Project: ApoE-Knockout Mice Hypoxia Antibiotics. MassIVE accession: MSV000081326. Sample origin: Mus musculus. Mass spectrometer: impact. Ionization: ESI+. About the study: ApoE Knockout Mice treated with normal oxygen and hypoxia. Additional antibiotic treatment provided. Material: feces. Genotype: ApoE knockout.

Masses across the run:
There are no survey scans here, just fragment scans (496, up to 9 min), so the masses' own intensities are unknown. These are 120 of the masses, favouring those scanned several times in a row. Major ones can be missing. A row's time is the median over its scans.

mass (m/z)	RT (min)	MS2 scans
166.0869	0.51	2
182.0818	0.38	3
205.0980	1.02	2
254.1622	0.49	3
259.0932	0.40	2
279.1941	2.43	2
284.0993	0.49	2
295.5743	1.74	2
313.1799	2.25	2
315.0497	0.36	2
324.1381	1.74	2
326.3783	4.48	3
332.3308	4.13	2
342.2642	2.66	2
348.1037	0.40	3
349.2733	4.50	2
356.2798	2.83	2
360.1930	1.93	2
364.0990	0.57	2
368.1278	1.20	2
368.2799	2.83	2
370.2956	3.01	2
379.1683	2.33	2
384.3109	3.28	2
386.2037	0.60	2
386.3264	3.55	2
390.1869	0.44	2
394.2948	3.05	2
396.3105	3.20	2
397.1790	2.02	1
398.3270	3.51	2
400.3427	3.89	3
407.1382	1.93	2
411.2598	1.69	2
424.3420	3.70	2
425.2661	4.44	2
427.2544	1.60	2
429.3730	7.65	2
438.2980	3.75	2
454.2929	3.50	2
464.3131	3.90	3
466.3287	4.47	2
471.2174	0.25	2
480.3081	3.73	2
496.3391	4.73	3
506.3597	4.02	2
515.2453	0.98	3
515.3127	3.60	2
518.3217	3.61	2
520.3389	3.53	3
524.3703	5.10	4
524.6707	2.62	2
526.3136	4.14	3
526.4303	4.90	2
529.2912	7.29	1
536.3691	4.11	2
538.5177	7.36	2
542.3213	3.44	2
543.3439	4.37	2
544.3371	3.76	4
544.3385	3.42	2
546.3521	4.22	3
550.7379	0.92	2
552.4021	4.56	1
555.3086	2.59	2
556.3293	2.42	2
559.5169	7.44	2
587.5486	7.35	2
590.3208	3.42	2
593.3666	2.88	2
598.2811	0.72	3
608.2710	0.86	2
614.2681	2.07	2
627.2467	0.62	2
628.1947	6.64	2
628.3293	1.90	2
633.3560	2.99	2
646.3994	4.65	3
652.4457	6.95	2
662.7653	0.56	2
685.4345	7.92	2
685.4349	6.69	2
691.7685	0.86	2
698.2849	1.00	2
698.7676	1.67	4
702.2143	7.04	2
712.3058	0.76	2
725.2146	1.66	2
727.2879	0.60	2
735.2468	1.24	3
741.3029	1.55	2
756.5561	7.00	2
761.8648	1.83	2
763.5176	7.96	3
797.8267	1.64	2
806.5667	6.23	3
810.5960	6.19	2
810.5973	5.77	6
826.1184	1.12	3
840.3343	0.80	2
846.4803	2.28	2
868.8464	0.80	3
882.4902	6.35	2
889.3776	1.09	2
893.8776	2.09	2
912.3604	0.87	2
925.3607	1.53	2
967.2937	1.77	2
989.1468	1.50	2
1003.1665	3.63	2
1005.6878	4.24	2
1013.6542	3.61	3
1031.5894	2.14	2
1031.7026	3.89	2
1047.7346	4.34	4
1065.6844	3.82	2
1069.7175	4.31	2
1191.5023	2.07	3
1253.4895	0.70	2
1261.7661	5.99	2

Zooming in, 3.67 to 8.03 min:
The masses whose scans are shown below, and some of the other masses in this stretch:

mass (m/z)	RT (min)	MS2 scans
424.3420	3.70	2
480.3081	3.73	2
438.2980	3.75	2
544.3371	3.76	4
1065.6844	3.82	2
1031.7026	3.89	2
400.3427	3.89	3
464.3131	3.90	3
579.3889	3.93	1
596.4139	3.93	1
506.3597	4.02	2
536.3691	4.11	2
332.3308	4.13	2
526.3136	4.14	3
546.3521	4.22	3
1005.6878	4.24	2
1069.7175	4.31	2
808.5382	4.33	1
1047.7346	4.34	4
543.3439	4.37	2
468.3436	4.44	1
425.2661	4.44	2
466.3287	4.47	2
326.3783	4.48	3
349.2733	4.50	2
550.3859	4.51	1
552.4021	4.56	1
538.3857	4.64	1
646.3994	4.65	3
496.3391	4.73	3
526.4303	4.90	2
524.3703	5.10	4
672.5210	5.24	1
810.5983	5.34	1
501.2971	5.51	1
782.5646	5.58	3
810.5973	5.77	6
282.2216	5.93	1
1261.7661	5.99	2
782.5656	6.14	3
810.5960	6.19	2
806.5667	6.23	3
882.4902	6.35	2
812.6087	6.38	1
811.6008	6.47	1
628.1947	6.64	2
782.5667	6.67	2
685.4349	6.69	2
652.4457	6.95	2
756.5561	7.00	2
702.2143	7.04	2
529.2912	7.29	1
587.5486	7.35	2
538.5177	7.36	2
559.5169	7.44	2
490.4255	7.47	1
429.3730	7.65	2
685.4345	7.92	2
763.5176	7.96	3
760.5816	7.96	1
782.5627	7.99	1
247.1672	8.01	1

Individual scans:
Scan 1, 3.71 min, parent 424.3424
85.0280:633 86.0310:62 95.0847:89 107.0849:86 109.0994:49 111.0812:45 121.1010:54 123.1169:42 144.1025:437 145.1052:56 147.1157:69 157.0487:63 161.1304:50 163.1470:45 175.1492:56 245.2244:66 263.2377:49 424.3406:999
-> Fragments are those of a acylcarnitine. Mass fits CAR 18:2, C25H45NO4, as [M+H]+.
Fragment ions:
- m/z 85.0280 C4H5O2+
- m/z 95.0847 C7H11+
- m/z 107.0849 C8H11+
- m/z 111.0812 C7H11O+
- m/z 121.1010 C9H13+
- m/z 123.1169 C9H15+
- m/z 144.1025 C7H14NO2+
- m/z 147.1157 C11H15+
- m/z 157.0487 C7H9O4+
- m/z 163.1470 C12H19+
- m/z 245.2244 C18H29+
- m/z 263.2377 C18H31O+
- m/z 424.3406 C25H46NO4+ precursor

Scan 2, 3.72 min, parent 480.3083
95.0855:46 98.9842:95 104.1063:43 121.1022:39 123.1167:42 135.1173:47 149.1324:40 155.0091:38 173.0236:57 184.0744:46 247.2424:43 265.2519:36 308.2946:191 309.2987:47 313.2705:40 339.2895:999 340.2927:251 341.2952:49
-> LPE 18:1, C23H46NO7P, [M+H]+; lysophosphatidylethanolamine by its class-specific fragments. The chain is known only by its carbons and double bonds.
Fragment ions:
- m/z 95.0855 C7H11+
- m/z 98.9842 H4O4P+
- m/z 123.1167 C9H15+
- m/z 135.1173 C10H15+
- m/z 247.2424 C18H31+
- m/z 308.2946 C20H38NO+
- m/z 313.2705 C19H37O3+
- m/z 339.2895 C21H39O3+

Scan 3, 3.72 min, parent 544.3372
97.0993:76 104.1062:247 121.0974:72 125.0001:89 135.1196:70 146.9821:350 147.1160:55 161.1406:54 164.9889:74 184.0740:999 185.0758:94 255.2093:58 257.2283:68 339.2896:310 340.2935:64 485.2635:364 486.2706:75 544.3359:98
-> Composition C26H52NNaO7P+; not identified further. Estimated probability 0.95. Class: Glycerophospholipids.
Fragment ions:
- m/z 104.1062 C5H14NO+
- m/z 146.9821 C2H5NaO4P+
- m/z 147.1160 C11H15+
- m/z 339.2896 C21H39O3+
- m/z 485.2635 C23H43NaO7P+ (C3H9N lost)
- m/z 544.3359 C26H52NNaO7P+ precursor

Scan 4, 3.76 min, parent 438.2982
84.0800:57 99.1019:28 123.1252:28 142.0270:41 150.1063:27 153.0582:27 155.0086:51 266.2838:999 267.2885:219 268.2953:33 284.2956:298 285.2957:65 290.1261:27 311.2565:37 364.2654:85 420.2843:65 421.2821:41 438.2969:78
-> Ion C21H45NO6P+, likely [M+H]+ of C21H44NO6P; structure open. Estimated probability 0.95. Class: Glycerophospholipids.
Fragment ions:
- m/z 84.0800 C5H10N+
- m/z 142.0270 C2H9NO4P+
- m/z 266.2838 C18H36N+
- m/z 284.2956 C18H38NO+
- m/z 420.2843 C21H43NO5P+ (H2O lost)
- m/z 438.2969 C21H45NO6P+ precursor

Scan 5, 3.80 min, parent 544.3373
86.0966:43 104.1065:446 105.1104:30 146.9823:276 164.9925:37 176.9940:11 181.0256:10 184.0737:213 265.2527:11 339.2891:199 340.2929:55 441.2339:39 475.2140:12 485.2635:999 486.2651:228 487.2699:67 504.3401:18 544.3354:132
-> C26H52NO7P, [M+Na]+: LPC 18:1 or an isomer (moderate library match). (lysophosphatidylcholine).
Fragment ions:
- m/z 86.0966 C5H12N+
- m/z 104.1065 C5H14NO+
- m/z 146.9823 C2H5NaO4P+
- m/z 339.2891 C21H39O3+
- m/z 441.2339 C21H39NaO6P+
- m/z 485.2635 C23H43NaO7P+ (C3H9N lost)
- m/z 544.3354 C26H52NNaO7P+ precursor

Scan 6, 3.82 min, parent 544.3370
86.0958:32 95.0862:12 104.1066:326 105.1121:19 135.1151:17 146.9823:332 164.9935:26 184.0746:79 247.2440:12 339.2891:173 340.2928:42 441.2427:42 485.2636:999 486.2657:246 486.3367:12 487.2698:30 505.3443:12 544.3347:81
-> Ion C26H52NNaO7P+, likely [M+Na]+ of C26H52NO7P; structure open. Estimated probability 0.98. Class: Glycerophospholipids.
Fragment ions:
- m/z 104.1066 C5H14NO+
- m/z 146.9823 C2H5NaO4P+
- m/z 184.0746 C12H10NO+
- m/z 339.2891 C21H39O3+
- m/z 485.2636 C23H43NaO7P+ (C3H9N lost)
- m/z 544.3347 C26H52NNaO7P+ precursor

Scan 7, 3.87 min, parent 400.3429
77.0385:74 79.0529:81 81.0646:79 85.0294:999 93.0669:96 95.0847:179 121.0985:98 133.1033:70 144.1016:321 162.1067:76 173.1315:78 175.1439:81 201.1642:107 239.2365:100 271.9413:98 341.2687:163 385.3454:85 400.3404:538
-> CAR 16:0, C23H45NO4, [M+H]+; acylcarnitine by its class-specific fragments. Branching and the place of the chain on the backbone are not determined.
Fragment ions:
- m/z 77.0385 C6H5+
- m/z 79.0529 C6H7+
- m/z 85.0294 C4H5O2+
- m/z 95.0847 C7H11+
- m/z 144.1016 C7H14NO2+
- m/z 173.1315 C13H17+
- m/z 201.1642 C15H21+
- m/z 239.2365 C16H31O+
- m/z 341.2687 C20H37O4+ (C3H9N lost)
- m/z 400.3404 C23H46NO4+ precursor

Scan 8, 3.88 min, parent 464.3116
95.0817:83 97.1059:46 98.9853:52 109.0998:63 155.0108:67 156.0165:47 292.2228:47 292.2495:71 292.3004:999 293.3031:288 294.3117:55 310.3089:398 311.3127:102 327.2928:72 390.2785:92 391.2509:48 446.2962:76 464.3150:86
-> Ion C23H47NO6P+, likely [M+H]+ of C23H46NO6P; structure open. Estimated probability 0.95. Class: Glycerophospholipids.
Fragment ions:
- m/z 98.9853 H4O4P+
- m/z 109.0998 C8H13+
- m/z 155.0108 C3H8O5P+
- m/z 292.3004 C20H38N+
- m/z 310.3089 C20H40NO+
- m/z 390.2785 C20H41NO4P+ (C3H6O2 lost)
- m/z 464.3150 C23H47NO6P+ precursor
Ranked candidates for C23H46NO6P [M+H]+:
- CCCCCC=CCC=CCCCCCCCCNCCOP(=O)(O)OCC(O)CO (in silico) (0.14)
- not listed (0.86)

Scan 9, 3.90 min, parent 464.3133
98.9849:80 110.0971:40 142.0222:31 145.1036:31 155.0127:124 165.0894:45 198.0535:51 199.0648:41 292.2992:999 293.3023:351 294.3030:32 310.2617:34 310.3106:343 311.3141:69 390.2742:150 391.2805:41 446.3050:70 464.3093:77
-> Ion C23H47NO6P+, likely [M+H]+ of C23H46NO6P; structure open. Estimated probability 0.95. Class: Glycerophospholipids.
Fragment ions:
- m/z 98.9849 H4O4P+
- m/z 165.0894 C10H13O2+
- m/z 292.2992 C20H38N+
- m/z 310.3106 C20H40NO+
- m/z 390.2742 C20H41NO4P+ (C3H6O2 lost)
- m/z 446.3050 C23H45NO5P+ (H2O lost)
- m/z 464.3093 C23H47NO6P+ precursor
Ranked candidates for C23H46NO6P [M+H]+:
- CCCCCC=CCC=CCCCCCCCCNCCOP(=O)(O)OCC(O)CO (in silico) (0.14)
- not listed (0.86)

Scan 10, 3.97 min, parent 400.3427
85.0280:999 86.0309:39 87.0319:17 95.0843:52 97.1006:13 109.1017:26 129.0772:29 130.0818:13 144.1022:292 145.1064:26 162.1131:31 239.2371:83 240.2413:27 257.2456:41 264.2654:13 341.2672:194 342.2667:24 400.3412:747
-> CAR 16:0, C23H45NO4, [M+H]+; acylcarnitine by its class-specific fragments.
Fragment ions:
- m/z 85.0280 C4H5O2+
- m/z 95.0843 C7H11+
- m/z 144.1022 C7H14NO2+
- m/z 239.2371 C16H31O+
- m/z 257.2456 C16H33O2+
- m/z 341.2672 C20H37O4+ (C3H9N lost)
- m/z 400.3412 C23H46NO4+ precursor

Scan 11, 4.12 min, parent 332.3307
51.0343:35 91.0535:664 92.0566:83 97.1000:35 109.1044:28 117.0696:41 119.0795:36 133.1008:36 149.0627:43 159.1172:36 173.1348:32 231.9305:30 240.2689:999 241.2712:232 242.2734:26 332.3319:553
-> Benzyl-dimethyl-tetradecylammonium, CCCCCCCCCCCCCC[N+](C)(C)Cc1ccccc1 or a close isomer (C23H42N, [M]+). Estimated probability 0.95. Class: Benzene and substituted derivatives.
Fragment ions:
- m/z 91.0535 C7H7+
- m/z 117.0696 C9H9+
- m/z 240.2689 C16H34N+ (C7H8 lost)
- m/z 332.3319 C23H42N+ precursor

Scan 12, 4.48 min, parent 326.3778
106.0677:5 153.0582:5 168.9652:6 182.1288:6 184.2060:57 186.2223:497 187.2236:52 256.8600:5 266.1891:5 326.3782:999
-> Didecyl-dimethylammonium, CCCCCCCCCC[N+](C)(C)CCCCCCCCCC or a close isomer (C22H48N, [M]+). Estimated probability 0.95. Class: Organonitrogen compounds.
Fragment ions:
- m/z 184.2060 C12H26N+
- m/z 186.2223 C12H28N+
- m/z 326.3782 C22H48N+ precursor
Ranked candidates for C22H48N [M]+:
- Didecyl-dimethylammonium, CCCCCCCCCC[N+](C)(C)CCCCCCCCCC (0.48)
- not listed (0.52)

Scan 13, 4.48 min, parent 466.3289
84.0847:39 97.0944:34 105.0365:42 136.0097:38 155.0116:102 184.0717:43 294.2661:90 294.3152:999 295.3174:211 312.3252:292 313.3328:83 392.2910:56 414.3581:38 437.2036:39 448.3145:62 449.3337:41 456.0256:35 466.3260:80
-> Ion C23H49NO6P+, likely [M+H]+ of C23H48NO6P; structure open. Estimated probability 0.95. Class: Glycerophospholipids.
Fragment ions:
- m/z 184.0717 C5H15NO4P+
- m/z 294.3152 C20H40N+
- m/z 312.3252 C20H42NO+
- m/z 392.2910 C20H43NO4P+ (C3H6O2 lost)
- m/z 448.3145 C23H47NO5P+ (H2O lost)
- m/z 466.3260 C23H49NO6P+ precursor
Ranked candidates for C23H48NO6P [M+H]+:
- CCCCCCCCC=CCCCCCCCCNCCOP(=O)(O)OCC(O)CO (in silico) (0.09)
- not listed (0.91)

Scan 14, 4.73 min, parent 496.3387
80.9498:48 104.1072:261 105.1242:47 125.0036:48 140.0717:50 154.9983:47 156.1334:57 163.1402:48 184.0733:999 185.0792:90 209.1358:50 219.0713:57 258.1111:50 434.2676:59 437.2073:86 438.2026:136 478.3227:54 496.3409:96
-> [M+H]+ of LPC 16:0, C24H50NO7P (rule-based lipid annotation).
Fragment ions:
- m/z 104.1072 C5H14NO+
- m/z 184.0733 C5H15NO4P+
- m/z 434.2676 C21H41NO6P+
- m/z 496.3409 C24H51NO7P+ precursor

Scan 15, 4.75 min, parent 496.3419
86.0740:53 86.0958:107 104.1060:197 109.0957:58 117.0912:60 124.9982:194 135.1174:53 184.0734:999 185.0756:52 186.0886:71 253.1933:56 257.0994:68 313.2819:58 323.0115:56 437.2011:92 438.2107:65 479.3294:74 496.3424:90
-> lysophosphatidylcholine; LPC 16:0; C24H50NO7P; [M+H]+. Branching and the place of the chain on the backbone are not determined.
Fragment ions:
- m/z 86.0958 C5H12N+
- m/z 104.1060 C5H14NO+
- m/z 117.0912 C6H13O2+
- m/z 135.1174 C10H15+
- m/z 184.0734 C5H15NO4P+
- m/z 186.0886 C5H17NO4P+
- m/z 496.3424 C24H51NO7P+ precursor

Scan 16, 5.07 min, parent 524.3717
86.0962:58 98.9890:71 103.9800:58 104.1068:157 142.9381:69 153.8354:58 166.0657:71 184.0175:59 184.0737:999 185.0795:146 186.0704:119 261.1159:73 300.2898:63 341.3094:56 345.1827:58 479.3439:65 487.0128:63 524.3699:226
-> Level 3: LPC 18:0 | C26H54NO7P | [M+H]+. Branching and the place of the chain on the backbone are not determined.
Fragment ions:
- m/z 86.0962 C5H12N+
- m/z 104.1068 C5H14NO+
- m/z 166.0657 C12H8N+
- m/z 184.0737 C5H15NO4P+
- m/z 300.2898 C18H38NO2+
- m/z 524.3699 C26H55NO7P+ precursor

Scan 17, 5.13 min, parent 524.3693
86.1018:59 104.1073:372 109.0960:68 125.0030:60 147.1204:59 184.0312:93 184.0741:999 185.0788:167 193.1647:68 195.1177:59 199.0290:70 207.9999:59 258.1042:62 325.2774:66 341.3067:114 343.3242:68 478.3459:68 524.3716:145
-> LPC 18:0, C26H54NO7P, [M+H]+; lysophosphatidylcholine by its class-specific fragments.
Fragment ions:
- m/z 104.1073 C5H14NO+
- m/z 195.1177 C15H15+
- m/z 524.3716 C26H55NO7P+ precursor

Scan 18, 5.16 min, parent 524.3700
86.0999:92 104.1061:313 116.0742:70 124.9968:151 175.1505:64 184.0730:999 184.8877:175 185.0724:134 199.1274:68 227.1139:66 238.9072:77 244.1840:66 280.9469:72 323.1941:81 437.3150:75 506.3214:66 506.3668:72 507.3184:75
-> lysophosphatidylcholine; LPC 18:0; C26H54NO7P; [M+H]+. The spectrum gives chain length, not branching or attachment site.
Fragment ions:
- m/z 104.1061 C5H14NO+
- m/z 184.0730 C5H15NO4P+

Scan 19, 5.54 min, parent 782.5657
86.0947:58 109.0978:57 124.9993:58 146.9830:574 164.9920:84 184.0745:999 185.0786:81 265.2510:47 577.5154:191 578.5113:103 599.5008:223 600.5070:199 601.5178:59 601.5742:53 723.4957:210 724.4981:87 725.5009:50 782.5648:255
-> Composition C42H82NNaO8P+; not identified further. Estimated probability 1.00. Class: Glycerophospholipids.
Fragment ions:
- m/z 146.9830 C4H4O4P+
- m/z 164.9920 C2H7NaO5P+
- m/z 601.5742 C37H77O5+
- m/z 723.4957 C39H73NaO8P+ (C3H9N lost)
- m/z 782.5648 C42H82NNaO8P+ precursor

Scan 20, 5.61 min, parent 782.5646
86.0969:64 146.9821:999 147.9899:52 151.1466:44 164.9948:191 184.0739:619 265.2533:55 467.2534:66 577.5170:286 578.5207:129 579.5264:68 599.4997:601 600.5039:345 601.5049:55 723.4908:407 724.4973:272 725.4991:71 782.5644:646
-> Ion C42H82NNaO8P+, likely [M+Na]+ of C42H82NO8P; structure open. Estimated probability 0.95. Class: Glycerophospholipids.
Fragment ions:
- m/z 86.0969 C5H12N+
- m/z 146.9821 C2H5NaO4P+
- m/z 265.2533 C18H33O+
- m/z 467.2534 C23H41NaO6P+
- m/z 600.5039 C33H72NNaO4P+
- m/z 723.4908 C39H73NaO8P+ (C3H9N lost)
- m/z 782.5644 C42H82NNaO8P+ precursor

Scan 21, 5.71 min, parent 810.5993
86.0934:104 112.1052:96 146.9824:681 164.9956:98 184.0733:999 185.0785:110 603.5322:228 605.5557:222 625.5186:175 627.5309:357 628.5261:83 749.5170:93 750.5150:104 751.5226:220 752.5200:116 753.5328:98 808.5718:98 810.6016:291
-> Composition C44H86NNaO8P+; not identified further. Estimated probability 0.95. Class: Glycerophospholipids.
Fragment ions:
- m/z 146.9824 C2H5NaO4P+
- m/z 628.5261 C38H71NNaO4+
- m/z 751.5226 C41H77NaO8P+ (C3H9N lost)
- m/z 752.5200 C40H76NNaO8P+ (C4H10 lost)
- m/z 753.5328 C41H79NaO8P+ (C3H7N lost)
- m/z 810.6016 C44H86NNaO8P+ precursor

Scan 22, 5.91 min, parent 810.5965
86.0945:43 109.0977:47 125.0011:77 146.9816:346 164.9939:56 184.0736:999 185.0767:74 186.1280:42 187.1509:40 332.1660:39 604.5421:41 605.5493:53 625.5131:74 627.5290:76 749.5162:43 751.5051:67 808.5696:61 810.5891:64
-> Ion C46H85NO8P+, likely [M+H]+ of C46H84NO8P; structure open. Estimated probability 0.94. Class: Glycerophospholipids.
Fragment ions:
- m/z 164.9939 C4H6O5P+
- m/z 184.0736 C5H15NO4P+
- m/z 186.1280 C13H16N+
- m/z 604.5421 C35H75NO4P+
- m/z 605.5493 C39H73O4+

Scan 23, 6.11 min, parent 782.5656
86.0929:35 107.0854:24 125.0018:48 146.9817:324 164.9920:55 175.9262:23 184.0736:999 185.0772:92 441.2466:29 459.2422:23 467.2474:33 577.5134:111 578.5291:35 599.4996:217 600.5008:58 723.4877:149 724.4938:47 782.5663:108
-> Composition C42H82NNaO8P+; not identified further. Estimated probability 0.97. Class: Glycerophospholipids.
Fragment ions:
- m/z 146.9817 C2H5NaO4P+
- m/z 164.9920 C2H7NaO5P+
- m/z 723.4877 C39H73NaO8P+ (C3H9N lost)
- m/z 782.5663 C42H82NNaO8P+ precursor

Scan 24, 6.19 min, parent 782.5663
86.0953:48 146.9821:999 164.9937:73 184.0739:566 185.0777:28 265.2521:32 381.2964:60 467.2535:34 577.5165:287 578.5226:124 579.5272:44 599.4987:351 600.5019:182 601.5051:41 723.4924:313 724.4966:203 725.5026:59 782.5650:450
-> Ion C42H82NNaO8P+, likely [M+Na]+ of C42H82NO8P; structure open. Estimated probability 0.96. Class: Glycerophospholipids.
Fragment ions:
- m/z 86.0953 C5H12N+
- m/z 146.9821 C2H5NaO4P+
- m/z 723.4924 C39H73NaO8P+ (C3H9N lost)
- m/z 782.5650 C42H82NNaO8P+ precursor

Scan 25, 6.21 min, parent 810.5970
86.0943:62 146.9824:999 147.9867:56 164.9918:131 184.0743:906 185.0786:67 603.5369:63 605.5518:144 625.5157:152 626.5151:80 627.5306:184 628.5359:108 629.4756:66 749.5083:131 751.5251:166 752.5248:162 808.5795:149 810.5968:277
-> Composition C44H86NNaO8P+; not identified further. Estimated probability 0.95. Class: Glycerophospholipids.
Fragment ions:
- m/z 146.9824 C2H5NaO4P+
- m/z 164.9918 C2H7NaO5P+
- m/z 628.5359 C35H76NNaO4P+
- m/z 751.5251 C41H77NaO8P+ (C3H9N lost)
- m/z 810.5968 C44H86NNaO8P+ precursor

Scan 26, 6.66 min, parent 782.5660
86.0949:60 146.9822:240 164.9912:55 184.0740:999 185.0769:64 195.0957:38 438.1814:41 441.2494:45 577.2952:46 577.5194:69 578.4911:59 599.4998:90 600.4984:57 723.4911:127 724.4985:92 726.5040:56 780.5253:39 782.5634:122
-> Composition C42H82NNaO8P+; not identified further. Estimated probability 0.97. Class: Glycerophospholipids.
Fragment ions:
- m/z 86.0949 C5H12N+
- m/z 146.9822 C2H5NaO4P+
- m/z 164.9912 C2H7NaO5P+
- m/z 723.4911 C39H73NaO8P+ (C3H9N lost)
- m/z 726.5040 C38H74NNaO8P+ (C4H8 lost)
- m/z 782.5634 C42H82NNaO8P+ precursor

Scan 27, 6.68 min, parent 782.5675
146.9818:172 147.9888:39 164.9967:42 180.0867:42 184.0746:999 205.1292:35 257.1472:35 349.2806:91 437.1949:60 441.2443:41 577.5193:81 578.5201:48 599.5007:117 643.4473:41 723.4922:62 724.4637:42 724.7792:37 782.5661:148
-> Composition C42H82NNaO8P+; not identified further. Estimated probability 0.97. Class: Glycerophospholipids.
Fragment ions:
- m/z 146.9818 C2H5NaO4P+
- m/z 180.0867 C6H14NO5+
- m/z 184.0746 C12H10NO+
- m/z 723.4922 C39H73NaO8P+ (C3H9N lost)
- m/z 782.5661 C42H82NNaO8P+ precursor

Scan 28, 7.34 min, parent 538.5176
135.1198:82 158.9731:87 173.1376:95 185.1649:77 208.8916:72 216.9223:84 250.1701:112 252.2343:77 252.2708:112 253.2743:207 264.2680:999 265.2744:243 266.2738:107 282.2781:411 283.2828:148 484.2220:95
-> The fragments point to ceramide: Cer 18:1;O2/16:0, C34H67NO3, [M+H]+.
Fragment ions:
- m/z 264.2680 C18H34N+
- m/z 282.2781 C18H36NO+

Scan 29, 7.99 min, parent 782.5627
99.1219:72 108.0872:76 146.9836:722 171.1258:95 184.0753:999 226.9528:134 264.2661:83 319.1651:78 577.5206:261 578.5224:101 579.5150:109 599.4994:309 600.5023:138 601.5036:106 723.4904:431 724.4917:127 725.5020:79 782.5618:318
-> Composition C42H82NNaO8P+; not identified further. Estimated probability 1.00. Class: Glycerophospholipids.
Fragment ions:
- m/z 146.9836 C4H4O4P+
- m/z 184.0753 C12H10NO+
- m/z 579.5150 C40H67O2+
- m/z 723.4904 C39H73NaO8P+ (C3H9N lost)
- m/z 725.5020 C39H75NaO8P+ (C3H7N lost)

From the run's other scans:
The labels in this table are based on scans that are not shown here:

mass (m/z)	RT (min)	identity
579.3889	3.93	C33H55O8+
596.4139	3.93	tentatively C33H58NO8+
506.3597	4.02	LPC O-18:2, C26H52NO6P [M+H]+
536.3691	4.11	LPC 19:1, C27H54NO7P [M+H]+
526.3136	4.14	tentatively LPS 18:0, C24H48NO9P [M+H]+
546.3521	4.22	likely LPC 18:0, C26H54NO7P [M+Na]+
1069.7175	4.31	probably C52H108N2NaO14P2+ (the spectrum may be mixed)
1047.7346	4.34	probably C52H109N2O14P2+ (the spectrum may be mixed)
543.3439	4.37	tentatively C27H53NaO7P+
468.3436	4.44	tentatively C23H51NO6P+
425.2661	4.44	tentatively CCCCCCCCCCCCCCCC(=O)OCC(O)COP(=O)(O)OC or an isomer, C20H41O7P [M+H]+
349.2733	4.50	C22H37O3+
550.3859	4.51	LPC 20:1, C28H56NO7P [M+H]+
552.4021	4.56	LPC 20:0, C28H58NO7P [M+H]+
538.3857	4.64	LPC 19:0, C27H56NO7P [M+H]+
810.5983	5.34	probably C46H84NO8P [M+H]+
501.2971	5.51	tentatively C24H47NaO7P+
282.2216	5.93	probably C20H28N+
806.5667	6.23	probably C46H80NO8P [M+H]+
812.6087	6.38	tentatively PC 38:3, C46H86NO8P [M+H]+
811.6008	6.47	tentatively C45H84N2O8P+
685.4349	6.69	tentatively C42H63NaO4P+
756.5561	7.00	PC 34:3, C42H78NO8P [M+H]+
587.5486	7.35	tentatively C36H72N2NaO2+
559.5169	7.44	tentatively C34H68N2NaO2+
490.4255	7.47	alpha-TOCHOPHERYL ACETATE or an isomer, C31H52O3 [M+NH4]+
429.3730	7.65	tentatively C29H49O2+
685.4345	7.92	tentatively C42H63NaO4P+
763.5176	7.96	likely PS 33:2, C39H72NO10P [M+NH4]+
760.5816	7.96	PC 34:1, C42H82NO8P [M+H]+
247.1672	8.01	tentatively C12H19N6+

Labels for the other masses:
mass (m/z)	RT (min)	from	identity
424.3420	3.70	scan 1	CAR 18:2, C25H45NO4 [M+H]+
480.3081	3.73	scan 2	LPE 18:1, C23H46NO7P [M+H]+
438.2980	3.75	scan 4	probably C21H44NO6P [M+H]+
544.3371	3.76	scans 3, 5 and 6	tentatively LPC 18:1 or an isomer, C26H52NO7P [M+Na]+
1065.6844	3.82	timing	probably [2M+Na]+ of the molecule that gives 544.3371 (tentatively LPC 18:1 or an isomer)
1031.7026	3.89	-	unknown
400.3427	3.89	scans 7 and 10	CAR 16:0, C23H45NO4 [M+H]+
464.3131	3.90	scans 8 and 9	probably C23H46NO6P [M+H]+
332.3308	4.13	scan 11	Benzyl-dimethyl-tetradecylammonium or an isomer, C23H42N [M]+, usually a lab contaminant
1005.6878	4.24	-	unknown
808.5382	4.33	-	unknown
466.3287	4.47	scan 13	probably C23H48NO6P [M+H]+
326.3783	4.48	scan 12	Didecyl-dimethylammonium or an isomer, C22H48N [M]+, usually a lab contaminant
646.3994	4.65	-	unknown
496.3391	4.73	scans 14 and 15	LPC 16:0, C24H50NO7P [M+H]+
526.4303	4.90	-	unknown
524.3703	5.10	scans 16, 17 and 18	LPC 18:0, C26H54NO7P [M+H]+
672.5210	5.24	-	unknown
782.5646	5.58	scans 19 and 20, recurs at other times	probably C42H82NO8P [M+Na]+ (perhaps background, or a peak's tail)
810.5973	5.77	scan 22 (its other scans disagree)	probably C46H84NO8P [M+H]+
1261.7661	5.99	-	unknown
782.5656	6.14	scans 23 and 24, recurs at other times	probably C42H82NO8P [M+Na]+ (perhaps background, or a peak's tail)
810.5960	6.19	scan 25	C44H86NNaO8P+
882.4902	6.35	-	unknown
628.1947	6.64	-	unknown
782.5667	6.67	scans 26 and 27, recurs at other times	C42H82NNaO8P+ (perhaps background, or a peak's tail)
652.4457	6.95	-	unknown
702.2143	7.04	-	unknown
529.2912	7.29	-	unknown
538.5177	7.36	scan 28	Cer 18:1;O2/16:0, C34H67NO3 [M+H]+
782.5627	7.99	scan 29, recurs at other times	C42H82NNaO8P+ (perhaps background, or a peak's tail)

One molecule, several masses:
- At 3.76 min, 2 masses probably come from one molecule, tentatively LPC 18:1 or an isomer (C26H52NO7P): 544.3371 [M+Na]+ and 1065.6844 [2M+Na]+.